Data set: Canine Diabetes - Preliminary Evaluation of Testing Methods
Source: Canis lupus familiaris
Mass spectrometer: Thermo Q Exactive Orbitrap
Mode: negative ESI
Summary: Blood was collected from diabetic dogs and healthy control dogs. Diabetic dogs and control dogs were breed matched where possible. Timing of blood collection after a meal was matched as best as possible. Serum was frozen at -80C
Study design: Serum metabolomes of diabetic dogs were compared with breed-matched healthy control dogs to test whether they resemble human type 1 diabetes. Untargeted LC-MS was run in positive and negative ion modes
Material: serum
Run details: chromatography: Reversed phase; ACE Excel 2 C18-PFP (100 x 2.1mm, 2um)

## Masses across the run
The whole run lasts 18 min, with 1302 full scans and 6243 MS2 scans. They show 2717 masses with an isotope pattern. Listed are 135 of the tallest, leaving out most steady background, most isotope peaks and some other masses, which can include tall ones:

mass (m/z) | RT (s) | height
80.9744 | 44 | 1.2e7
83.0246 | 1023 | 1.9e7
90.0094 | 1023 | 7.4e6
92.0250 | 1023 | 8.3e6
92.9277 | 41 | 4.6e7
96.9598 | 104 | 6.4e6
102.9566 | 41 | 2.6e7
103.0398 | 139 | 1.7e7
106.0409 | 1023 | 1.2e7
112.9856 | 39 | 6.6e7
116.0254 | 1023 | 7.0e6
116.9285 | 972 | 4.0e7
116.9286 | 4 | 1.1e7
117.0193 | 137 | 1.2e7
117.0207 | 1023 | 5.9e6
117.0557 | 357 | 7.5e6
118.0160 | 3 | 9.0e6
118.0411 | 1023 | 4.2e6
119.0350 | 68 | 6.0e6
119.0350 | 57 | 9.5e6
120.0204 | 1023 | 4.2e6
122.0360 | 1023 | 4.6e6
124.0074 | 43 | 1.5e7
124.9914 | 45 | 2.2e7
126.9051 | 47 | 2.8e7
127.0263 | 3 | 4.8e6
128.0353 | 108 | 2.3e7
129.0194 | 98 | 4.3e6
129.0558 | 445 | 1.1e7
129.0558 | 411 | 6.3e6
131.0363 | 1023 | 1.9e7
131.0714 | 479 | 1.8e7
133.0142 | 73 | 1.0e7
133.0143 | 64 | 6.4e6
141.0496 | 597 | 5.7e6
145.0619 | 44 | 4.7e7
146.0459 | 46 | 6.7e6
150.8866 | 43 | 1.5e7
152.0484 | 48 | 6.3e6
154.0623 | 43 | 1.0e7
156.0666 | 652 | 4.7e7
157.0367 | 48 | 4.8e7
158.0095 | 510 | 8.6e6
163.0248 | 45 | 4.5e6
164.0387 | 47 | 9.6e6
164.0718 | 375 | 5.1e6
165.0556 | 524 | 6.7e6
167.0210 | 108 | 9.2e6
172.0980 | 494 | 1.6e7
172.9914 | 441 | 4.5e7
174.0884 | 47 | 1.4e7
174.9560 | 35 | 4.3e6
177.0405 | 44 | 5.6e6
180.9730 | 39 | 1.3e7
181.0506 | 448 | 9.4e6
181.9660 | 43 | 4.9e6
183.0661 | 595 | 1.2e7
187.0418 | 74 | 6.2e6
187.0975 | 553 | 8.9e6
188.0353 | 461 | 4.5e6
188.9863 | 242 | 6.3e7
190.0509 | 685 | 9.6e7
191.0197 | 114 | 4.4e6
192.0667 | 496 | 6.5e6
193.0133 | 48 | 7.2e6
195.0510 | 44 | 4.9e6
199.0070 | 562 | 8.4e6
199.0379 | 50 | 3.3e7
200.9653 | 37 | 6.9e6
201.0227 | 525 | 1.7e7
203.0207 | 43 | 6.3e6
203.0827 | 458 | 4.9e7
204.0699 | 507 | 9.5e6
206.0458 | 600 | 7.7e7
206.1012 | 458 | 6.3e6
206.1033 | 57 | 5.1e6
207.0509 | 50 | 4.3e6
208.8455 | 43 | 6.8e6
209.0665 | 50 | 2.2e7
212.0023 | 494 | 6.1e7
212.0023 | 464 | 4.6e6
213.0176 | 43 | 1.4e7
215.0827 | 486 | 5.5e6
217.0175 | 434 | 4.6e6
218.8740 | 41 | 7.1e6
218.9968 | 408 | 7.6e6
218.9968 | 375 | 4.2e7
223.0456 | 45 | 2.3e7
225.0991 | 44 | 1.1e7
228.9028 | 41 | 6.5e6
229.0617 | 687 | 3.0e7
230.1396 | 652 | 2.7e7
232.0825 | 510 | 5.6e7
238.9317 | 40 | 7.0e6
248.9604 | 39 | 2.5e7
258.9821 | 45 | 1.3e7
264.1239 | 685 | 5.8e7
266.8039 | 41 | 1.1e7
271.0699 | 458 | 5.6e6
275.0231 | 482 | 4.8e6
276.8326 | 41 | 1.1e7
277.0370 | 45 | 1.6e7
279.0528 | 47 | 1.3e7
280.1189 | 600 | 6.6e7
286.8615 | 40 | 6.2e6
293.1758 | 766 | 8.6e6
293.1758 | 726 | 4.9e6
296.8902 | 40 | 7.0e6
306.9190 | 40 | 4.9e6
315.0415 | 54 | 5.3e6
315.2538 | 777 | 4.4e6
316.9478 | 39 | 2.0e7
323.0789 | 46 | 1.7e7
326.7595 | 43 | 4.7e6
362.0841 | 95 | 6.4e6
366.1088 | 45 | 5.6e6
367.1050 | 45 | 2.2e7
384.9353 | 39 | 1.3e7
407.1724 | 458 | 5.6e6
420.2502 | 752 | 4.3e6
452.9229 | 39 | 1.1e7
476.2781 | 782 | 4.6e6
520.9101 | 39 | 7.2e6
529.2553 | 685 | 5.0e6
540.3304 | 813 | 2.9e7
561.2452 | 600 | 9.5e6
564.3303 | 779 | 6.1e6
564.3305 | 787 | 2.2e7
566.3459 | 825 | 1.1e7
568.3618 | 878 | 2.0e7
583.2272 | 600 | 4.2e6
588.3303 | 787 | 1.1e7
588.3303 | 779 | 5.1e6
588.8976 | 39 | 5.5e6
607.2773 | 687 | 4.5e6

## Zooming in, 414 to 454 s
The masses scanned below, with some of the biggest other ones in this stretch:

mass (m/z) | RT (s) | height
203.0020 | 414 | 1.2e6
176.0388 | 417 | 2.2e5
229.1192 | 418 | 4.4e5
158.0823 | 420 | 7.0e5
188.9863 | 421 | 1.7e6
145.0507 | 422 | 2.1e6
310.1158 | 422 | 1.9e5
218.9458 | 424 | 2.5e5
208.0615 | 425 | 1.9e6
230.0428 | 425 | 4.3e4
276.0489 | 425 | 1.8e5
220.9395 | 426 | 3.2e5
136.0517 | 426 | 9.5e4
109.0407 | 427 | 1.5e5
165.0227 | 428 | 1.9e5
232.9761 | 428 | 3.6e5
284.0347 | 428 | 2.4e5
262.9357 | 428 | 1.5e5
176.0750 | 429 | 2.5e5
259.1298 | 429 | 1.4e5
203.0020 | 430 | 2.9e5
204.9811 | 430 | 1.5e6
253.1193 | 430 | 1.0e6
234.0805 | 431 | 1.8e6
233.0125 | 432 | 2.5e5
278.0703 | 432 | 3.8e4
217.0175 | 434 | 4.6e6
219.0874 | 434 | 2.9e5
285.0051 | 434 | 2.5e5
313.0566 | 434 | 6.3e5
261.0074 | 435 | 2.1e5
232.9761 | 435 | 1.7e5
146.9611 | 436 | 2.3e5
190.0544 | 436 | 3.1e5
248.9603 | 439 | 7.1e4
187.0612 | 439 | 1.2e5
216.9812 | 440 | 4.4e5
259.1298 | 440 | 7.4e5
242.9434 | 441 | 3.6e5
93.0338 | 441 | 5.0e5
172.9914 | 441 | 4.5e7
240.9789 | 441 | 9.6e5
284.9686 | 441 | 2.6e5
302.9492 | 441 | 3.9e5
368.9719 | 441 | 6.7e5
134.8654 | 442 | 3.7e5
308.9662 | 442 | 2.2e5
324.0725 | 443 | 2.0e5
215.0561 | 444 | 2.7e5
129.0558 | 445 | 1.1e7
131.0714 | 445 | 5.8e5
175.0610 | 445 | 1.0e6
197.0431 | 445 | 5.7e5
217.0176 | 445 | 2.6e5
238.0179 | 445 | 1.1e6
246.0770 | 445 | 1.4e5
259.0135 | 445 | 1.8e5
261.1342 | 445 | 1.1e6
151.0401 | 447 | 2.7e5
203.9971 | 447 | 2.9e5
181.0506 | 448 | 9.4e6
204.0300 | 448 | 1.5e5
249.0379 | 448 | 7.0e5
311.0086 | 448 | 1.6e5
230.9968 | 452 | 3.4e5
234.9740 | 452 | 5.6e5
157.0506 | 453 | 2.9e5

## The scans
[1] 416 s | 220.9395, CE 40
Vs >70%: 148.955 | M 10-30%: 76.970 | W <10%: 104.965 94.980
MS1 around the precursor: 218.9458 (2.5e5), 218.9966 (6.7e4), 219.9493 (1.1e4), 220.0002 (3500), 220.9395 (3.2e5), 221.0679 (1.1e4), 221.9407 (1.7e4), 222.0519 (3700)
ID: Likely inorganic or metal-containing ion. Estimated probability 0.80.

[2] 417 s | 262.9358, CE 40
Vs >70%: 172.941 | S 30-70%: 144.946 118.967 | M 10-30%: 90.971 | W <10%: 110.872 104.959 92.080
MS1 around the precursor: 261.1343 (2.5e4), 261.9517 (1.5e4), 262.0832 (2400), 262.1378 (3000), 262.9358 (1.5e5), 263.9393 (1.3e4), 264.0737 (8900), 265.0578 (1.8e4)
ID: Likely inorganic or metal-containing ion. Estimated probability 0.80.

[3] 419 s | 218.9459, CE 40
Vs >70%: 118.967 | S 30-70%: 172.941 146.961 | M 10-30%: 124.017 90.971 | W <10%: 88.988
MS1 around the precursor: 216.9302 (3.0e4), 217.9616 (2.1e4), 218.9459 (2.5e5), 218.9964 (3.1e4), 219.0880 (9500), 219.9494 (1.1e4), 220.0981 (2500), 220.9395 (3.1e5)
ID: Likely inorganic or metal-containing ion. Estimated probability 0.80.

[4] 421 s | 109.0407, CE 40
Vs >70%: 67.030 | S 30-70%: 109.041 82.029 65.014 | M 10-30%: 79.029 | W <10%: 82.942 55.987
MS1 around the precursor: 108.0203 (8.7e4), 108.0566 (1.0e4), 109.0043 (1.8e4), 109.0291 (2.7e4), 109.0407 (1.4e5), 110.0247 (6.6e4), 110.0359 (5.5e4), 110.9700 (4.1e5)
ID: Likely formula C5H6N2O ([M-H]-, ion C5H5N2O-). Estimated probability 0.95.
Peak assignments:
- 65.014 C3HN2- (C2H4O lost)
- 67.030 C3H3N2- (C2H2O lost)
- 79.029 C4H3N2- (CH2O lost)
- 82.029 C4H4NO- (HCN lost)
- 109.041 C5H5N2O- (precursor)
Candidates for C5H6N2O [M-H]-, with the chance of each:
- 43% N-[(Z)-2-cyanoethenyl]acetamide, CC(=O)NC=CC#N
- 8% N-(1-cyanoethenyl)acetamide, C=C(C#N)NC(C)=O
- 49% not listed

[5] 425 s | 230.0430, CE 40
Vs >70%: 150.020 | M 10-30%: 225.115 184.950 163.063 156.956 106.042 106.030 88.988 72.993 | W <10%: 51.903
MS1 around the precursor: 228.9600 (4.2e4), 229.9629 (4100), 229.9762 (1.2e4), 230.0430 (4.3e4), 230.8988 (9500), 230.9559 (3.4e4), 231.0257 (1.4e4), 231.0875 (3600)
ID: Best ion formula, uncertain: C10H9NNaO4-. This ion alone may not settle the call. Estimated probability 0.77.
Peak assignments:
- 72.993 C2HO3-
- 88.988 C2HO4-
- 106.030 C6H4NO-
- 106.042 C7H6O-•
- 150.020 C7H4NO3- (C3H5NaO lost)
- 163.063 C9H9NO2-•

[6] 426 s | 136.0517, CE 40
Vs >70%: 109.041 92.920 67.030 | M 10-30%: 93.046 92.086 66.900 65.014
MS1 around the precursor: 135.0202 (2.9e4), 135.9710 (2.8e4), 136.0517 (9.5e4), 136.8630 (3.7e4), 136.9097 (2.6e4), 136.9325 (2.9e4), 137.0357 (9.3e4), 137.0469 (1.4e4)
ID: Likely formula C6H7N3O ([M-H]-, ion C6H6N3O-). Estimated probability 0.72.
Peak assignments:
- 65.014 C3HN2- (C3H5NO lost)
- 67.030 C3H3N2- (C3H3NO lost)
- 93.046 C5H5N2- (HNCO lost)
- 109.041 C5H5N2O- (HCN lost)

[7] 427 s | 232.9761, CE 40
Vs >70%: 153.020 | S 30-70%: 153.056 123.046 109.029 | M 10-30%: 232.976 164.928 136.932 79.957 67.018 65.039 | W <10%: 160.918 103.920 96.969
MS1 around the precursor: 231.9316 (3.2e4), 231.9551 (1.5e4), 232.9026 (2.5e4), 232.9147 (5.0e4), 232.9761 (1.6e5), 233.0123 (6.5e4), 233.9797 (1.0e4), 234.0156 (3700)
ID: Likely formula C7H6O7S ([M-H]-, ion C7H5O7S-). Estimated probability 0.99. Class: Organic sulfuric acids and derivatives.
Peak assignments:
- 65.039 C5H5-
- 67.018 C4H3O-
- 109.029 C6H5O2-
- 153.020 C7H5O4- (SO3 lost)
- 232.976 C7H5O7S- (precursor)
Candidates for C7H6O7S [M-H]-, with the chance of each:
- 21% 3,5-Dihydroxybenzoic acid sulfate, O=C(O)c1cc(O)cc(OS(=O)(=O)O)c1
- 79% not listed

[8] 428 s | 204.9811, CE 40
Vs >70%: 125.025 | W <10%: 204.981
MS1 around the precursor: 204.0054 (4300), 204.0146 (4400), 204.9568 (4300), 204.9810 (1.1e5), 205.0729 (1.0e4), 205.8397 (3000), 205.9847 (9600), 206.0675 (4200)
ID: Likely formula C6H6O6S ([M-H]-, ion C6H5O6S-). Estimated probability 0.96. Class: Organic sulfuric acids and derivatives.
Peak assignments:
- 125.025 C6H5O3- (SO3 lost)
- 204.981 C6H5O6S- (precursor)
Candidates for C6H6O6S [M-H]-, with the chance of each:
- 6% Pyrogallol-2-O-sulfate, O=S(=O)(O)Oc1c(O)cccc1O
- 6% 4-hydroxycatechol sulfate, O=S(=O)(O)Oc1cc(O)ccc1O
- 4% Pyrogallol-1-O-sulphate, O=S(=O)(O)Oc1cccc(O)c1O
- 4% (3,4-dihydroxyphenyl) hydrogen sulfate, O=S(=O)(O)Oc1ccc(O)c(O)c1 (in silico)
- 80% not listed

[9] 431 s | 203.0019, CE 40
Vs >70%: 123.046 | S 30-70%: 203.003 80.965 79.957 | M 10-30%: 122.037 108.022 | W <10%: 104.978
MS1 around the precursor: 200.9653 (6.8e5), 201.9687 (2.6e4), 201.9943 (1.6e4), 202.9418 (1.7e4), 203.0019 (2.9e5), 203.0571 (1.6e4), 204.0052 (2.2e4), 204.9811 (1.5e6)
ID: Likely formula C7H8O5S ([M-H]-, ion C7H7O5S-). Estimated probability 0.97. Class: Organic sulfuric acids and derivatives.
Peak assignments:
- 80.965 HO3S-
- 108.022 C6H4O2-•
- 122.037 C7H6O2-•
- 123.046 C7H7O2- (SO3 lost)
- 203.003 C7H7O5S- (precursor)

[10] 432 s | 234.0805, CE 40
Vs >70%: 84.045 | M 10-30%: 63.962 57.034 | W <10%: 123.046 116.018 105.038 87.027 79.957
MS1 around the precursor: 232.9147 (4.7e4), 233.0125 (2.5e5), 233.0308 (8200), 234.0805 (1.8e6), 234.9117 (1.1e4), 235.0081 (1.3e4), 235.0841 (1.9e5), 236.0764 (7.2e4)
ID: Likely formula C9H17NO4S ([M-H]-, ion C9H16NO4S-). Estimated probability 0.99. Class: Carboxylic acids and derivatives.
Peak assignments:
- 57.034 C3H5O-
- 84.045 C4H6NO-
- 87.027 C4H7S-
- 105.038 C4H9OS-
- 116.018 C4H6NOS-
- 123.046 C7H7O2-

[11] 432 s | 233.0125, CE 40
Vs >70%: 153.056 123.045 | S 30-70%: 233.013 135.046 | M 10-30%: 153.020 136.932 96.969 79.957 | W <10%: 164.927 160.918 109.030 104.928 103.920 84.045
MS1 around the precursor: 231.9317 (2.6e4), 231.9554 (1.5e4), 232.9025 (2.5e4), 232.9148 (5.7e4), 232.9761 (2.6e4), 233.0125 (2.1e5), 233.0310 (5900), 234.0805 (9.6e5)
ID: Likely formula C8H10O6S ([M-H]-, ion C8H9O6S-). Estimated probability 0.99. Class: Organic sulfuric acids and derivatives.
Peak assignments:
- 109.030 C6H5O2-
- 123.045 C7H7O2-
- 135.046 C8H7O2- (H2O4S lost)
- 153.020 C7H5O4- (CH4O2S lost)
- 153.056 C8H9O3- (SO3 lost)
- 233.013 C8H9O6S- (precursor)

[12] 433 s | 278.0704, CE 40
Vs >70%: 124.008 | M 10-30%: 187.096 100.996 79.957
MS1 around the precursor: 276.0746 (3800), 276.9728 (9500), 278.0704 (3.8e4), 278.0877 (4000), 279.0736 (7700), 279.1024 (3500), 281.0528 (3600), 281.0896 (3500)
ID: Best ion formula, uncertain: C10H16NO6S-. Estimated probability 0.62.
Peak assignments:
- 124.008 C2H6NO3S-

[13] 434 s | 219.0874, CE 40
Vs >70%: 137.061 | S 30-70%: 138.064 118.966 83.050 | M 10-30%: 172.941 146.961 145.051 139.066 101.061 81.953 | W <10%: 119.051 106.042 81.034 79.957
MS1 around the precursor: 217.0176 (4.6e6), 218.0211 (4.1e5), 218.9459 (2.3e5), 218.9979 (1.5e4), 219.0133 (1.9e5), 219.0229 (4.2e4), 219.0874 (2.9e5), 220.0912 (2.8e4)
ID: Composition C9H15O6-; not identified further. Estimated probability 0.98.
Peak assignments:
- 81.034 C5H5O-
- 83.050 C5H7O-
- 101.061 C5H9O2-
- 119.051 C8H7O-
- 137.061 C8H9O2-
- 145.051 C6H9O4- (C3H6O2 lost)

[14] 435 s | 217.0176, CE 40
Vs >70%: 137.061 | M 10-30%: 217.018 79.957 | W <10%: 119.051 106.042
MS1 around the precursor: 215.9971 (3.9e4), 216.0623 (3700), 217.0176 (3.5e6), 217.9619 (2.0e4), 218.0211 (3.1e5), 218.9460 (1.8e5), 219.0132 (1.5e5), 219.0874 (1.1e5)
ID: Likely formula C8H10O5S ([M-H]-, ion C8H9O5S-). Estimated probability 0.95. Class: Organic sulfuric acids and derivatives.
Peak assignments:
- 119.051 C8H7O- (H2O4S lost)
- 137.061 C8H9O2- (SO3 lost)
- 217.018 C8H9O5S- (precursor)
Candidates for C8H10O5S [M-H]-, with the chance of each:
- 44% Tyrosol 4-sulfate, O=S(=O)(O)Oc1ccc(CCO)cc1
- 56% not listed

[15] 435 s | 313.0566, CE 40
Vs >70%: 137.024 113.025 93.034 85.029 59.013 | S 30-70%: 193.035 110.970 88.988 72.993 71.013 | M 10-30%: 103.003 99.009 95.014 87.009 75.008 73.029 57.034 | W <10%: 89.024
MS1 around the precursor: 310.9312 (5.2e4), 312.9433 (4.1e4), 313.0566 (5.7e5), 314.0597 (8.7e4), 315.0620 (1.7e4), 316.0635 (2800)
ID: Likely formula C13H14O9 ([M-H]-, ion C13H13O9-). Estimated probability 0.99. Class: Organooxygen compounds.
Peak assignments:
- 57.034 C3H5O-
- 59.013 C2H3O2-
- 71.013 C3H3O2-
- 72.993 C2HO3-
- 73.029 C3H5O2-
- 75.008 C2H3O3-
- 85.029 C4H5O2-
- 87.009 C3H3O3-
- 88.988 C2HO4-
- 89.024 C3H5O3-
- 93.034 C6H5O-
- 95.014 C5H3O2-
- 99.009 C4H3O3-
- 103.003 C3H3O4-
- 113.025 C5H5O3-
- 137.024 C7H5O3-
- 193.035 C6H9O7-
Candidates for C13H14O9 [M-H]-, with the chance of each:
- 10% O=C(OC1OC(C(=O)O)C(O)C(O)C1O)c1ccc(O)cc1
- 5% 1-Salicylate glucuronide, O=C(O)c1ccccc1OC1OC(C(=O)O)C(O)C(O)C1O
- 3% Salicylacyl glucuronide, O=C(OC1OC(C(=O)O)C(O)C(O)C1O)c1ccccc1O
- 82% not listed

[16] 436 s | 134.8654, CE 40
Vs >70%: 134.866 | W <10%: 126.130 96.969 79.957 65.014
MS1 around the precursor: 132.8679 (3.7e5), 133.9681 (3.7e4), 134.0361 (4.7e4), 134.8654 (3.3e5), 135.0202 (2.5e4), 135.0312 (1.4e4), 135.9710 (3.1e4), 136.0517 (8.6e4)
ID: Likely inorganic or metal-containing ion. Estimated probability 0.80.

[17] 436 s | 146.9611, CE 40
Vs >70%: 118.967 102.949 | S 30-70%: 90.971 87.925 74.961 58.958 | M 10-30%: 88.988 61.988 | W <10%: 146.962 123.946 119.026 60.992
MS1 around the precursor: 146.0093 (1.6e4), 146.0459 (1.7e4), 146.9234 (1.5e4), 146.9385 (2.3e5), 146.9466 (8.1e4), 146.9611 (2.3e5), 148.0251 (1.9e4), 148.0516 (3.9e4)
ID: Likely inorganic or metal-containing ion. Estimated probability 0.80. The spectrum may be mixed.

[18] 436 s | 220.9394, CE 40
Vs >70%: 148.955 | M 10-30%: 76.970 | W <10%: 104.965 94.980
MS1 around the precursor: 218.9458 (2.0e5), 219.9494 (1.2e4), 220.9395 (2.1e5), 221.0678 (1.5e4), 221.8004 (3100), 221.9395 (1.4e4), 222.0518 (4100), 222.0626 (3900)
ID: Likely inorganic or metal-containing ion. Estimated probability 0.80.

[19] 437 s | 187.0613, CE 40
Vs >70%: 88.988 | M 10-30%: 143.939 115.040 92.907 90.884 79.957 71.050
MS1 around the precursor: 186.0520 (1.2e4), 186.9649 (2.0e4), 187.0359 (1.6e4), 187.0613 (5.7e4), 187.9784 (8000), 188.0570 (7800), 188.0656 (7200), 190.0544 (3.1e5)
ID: Best ion formula, uncertain: C8H11O5-. Estimated probability 0.74.
Peak assignments:
- 71.050 C4H7O-
- 88.988 C2HO4- (C6H10O lost)
- 115.040 C5H7O3- (C3H4O2 lost)

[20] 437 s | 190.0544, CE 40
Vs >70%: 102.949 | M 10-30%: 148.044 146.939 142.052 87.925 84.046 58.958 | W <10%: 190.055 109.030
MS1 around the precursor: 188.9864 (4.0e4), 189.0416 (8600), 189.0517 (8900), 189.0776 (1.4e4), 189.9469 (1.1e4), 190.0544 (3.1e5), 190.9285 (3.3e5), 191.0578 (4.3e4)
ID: Composition C7H12NO3S-; not identified further. Some main peaks are unassigned, so the spectrum may be mixed.

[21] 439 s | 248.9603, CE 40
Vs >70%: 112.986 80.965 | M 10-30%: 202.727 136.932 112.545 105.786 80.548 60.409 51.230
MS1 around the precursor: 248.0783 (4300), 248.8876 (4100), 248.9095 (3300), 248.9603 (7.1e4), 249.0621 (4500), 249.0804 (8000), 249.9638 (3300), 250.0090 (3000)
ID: Likely inorganic or metal-containing ion. A better scan would help confirm this. Estimated probability 0.78.

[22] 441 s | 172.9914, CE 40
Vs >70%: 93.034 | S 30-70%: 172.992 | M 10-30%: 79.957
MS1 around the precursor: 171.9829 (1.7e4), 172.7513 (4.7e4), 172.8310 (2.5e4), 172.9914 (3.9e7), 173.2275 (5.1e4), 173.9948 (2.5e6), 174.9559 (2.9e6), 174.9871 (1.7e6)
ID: Phenylsulfate, O=S(=O)(O)Oc1ccccc1; C6H6O4S, [M-H]-. No standard was run. Estimated probability 0.94. Class: Organic sulfuric acids and derivatives.
Peak assignments:
- 93.034 C6H5O- from *Oc1ccccc1
- 172.992 C6H5O4S- (precursor)
Candidates for C6H6O4S [M-H]-, with the chance of each:
- 94% Phenylsulfate, O=S(=O)(O)Oc1ccccc1
- 6% not listed

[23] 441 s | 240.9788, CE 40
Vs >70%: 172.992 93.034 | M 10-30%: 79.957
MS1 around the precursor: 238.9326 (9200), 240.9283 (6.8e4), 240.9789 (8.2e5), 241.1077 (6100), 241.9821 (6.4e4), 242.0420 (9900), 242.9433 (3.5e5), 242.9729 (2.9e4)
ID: Appears at about the same time as scan 22, and the two masses fit one molecule, C6H6O4S, as [M-H]- there and [M-H+HCOONa]- here. [M-H+HCOONa]- of C6H6O4S, probably Phenylsulfate, O=S(=O)(O)Oc1ccccc1. This ion alone may not settle the call. Estimated probability 0.74.
Peak assignments:
- 93.034 C6H5O- from *Oc1ccccc1
- 172.992 C6H5O4S- (CHNaO2 lost)

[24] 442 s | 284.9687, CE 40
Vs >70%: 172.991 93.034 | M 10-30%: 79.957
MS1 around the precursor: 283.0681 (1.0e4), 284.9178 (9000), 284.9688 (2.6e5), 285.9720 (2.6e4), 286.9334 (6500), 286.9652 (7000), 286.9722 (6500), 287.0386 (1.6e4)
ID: Best ion formula, uncertain: C8H6NaO8S-. This ion alone may not settle the call. Estimated probability 0.75.
Peak assignments:
- 93.034 C6H5O-
- 172.991 C6H5O4S-

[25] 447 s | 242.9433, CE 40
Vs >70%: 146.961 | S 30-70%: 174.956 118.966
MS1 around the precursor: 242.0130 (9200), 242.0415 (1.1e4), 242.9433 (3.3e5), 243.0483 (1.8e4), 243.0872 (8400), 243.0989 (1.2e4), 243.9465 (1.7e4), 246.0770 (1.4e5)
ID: Likely inorganic or metal-containing ion. Estimated probability 0.80.

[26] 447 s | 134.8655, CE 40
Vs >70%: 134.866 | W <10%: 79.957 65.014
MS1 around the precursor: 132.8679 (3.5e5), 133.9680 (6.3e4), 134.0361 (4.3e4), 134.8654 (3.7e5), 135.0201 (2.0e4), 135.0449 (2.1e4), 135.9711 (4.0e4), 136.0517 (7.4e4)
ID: Likely inorganic or metal-containing ion. Estimated probability 0.80.

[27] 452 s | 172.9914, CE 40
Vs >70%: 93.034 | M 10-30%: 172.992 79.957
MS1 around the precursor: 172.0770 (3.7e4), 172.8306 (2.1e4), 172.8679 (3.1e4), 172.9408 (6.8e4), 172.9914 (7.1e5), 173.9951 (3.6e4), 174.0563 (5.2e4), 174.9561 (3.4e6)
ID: [M-H]- of C6H6O4S, probably Phenylsulfate, O=S(=O)(O)Oc1ccccc1. Estimated probability 0.80. Class: Organic sulfuric acids and derivatives.
Peak assignments:
- 93.034 C6H5O- from *Oc1ccccc1
- 172.992 C6H5O4S- (precursor)
Candidates for C6H6O4S [M-H]-, with the chance of each:
- 80% Phenylsulfate, O=S(=O)(O)Oc1ccccc1
- 3% O-phenolsulfonic acid, O=S(=O)(O)c1ccccc1O
- 17% not listed

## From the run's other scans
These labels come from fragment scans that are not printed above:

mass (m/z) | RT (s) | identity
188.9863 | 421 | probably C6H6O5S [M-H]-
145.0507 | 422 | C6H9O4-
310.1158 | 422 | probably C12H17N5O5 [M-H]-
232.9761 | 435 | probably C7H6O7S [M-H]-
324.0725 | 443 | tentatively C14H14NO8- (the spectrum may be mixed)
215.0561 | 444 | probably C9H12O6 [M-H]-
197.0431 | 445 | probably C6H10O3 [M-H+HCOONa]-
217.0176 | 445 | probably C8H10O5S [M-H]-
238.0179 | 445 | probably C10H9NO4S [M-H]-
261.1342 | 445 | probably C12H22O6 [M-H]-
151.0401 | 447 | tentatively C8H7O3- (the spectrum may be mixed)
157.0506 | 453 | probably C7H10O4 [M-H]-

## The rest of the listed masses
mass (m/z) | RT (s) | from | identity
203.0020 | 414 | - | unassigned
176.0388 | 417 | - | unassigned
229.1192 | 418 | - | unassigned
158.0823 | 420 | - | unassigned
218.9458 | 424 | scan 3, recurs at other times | probably an inorganic or metal-containing ion (perhaps background, or a peak's tail)
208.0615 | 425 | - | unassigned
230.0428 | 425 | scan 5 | tentatively C10H9NNaO4-
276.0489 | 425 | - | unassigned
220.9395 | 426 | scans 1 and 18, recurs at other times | probably an inorganic or metal-containing ion (perhaps background, or a peak's tail)
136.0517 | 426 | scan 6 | probably C6H7N3O [M-H]-
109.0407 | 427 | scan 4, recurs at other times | probably C5H6N2O [M-H]- (perhaps background, or a peak's tail)
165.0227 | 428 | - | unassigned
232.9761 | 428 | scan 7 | probably C7H6O7S [M-H]-
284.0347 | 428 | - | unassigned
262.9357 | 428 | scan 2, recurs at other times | probably an inorganic or metal-containing ion (perhaps background, or a peak's tail)
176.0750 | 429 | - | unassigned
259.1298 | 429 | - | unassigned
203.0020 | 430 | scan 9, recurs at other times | probably C7H8O5S [M-H]- (perhaps background, or a peak's tail)
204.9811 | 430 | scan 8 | probably C6H6O6S [M-H]-
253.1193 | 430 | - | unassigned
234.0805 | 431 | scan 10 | probably C9H17NO4S [M-H]-
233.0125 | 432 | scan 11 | probably C8H10O6S [M-H]-
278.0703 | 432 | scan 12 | tentatively C10H16NO6S-
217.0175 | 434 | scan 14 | probably C8H10O5S [M-H]-
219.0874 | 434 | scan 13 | C9H15O6-
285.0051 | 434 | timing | probably [M-H+HCOONa]- of the molecule that gives 217.0175 (C8H10O5S)
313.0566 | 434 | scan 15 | probably C13H14O9 [M-H]-
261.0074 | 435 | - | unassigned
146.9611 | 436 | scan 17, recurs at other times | probably an inorganic or metal-containing ion (perhaps background, or a peak's tail)
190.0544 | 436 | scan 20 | probably C7H12NO3S- (the spectrum may be mixed)
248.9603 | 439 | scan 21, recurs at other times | probably an inorganic or metal-containing ion (perhaps background, or a peak's tail)
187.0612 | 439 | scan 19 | tentatively C8H11O5-
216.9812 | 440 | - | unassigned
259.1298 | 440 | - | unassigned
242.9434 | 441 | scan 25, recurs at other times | probably an inorganic or metal-containing ion (perhaps background, or a peak's tail)
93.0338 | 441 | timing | probably an in-source fragment of the molecule that gives 172.9914 (Phenylsulfate)
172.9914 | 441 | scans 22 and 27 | Phenylsulfate, C6H6O4S [M-H]-
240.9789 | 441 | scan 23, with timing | probably [M-H+HCOONa]- of the molecule that gives 172.9914 (Phenylsulfate)
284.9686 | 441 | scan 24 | tentatively C8H6NaO8S-
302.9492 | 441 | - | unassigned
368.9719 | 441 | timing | probably [2M+Na-2H]- of the molecule that gives 172.9914 (Phenylsulfate)
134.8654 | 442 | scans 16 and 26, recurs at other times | probably an inorganic or metal-containing ion (perhaps background, or a peak's tail)
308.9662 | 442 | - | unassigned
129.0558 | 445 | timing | probably [M-H]- of the molecule that gives 197.0431 (C6H10O3)
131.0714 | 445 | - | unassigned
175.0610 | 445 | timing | probably [M+HCOO]- of the molecule that gives 197.0431 (C6H10O3)
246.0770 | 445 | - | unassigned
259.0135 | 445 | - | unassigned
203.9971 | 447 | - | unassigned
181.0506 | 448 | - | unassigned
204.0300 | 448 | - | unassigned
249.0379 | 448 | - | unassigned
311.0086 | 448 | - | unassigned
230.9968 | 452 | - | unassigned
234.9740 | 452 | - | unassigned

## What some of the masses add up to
- At 434 s, 2 masses probably come from one molecule, C8H10O5S: 217.0175 [M-H]- and 285.0051 [M-H+HCOONa]-.
- At 441 s, 4 masses probably come from one molecule, Phenylsulfate (C6H6O4S): 172.9914 [M-H]-, 240.9789 [M-H+HCOONa]-, 368.9719 [2M+Na-2H]- and 93.0338 fragment.
- At 445 s, 3 masses probably come from one molecule, C6H10O3: 197.0431 [M-H+HCOONa]-, 129.0558 [M-H]- and 175.0610 [M+HCOO]-.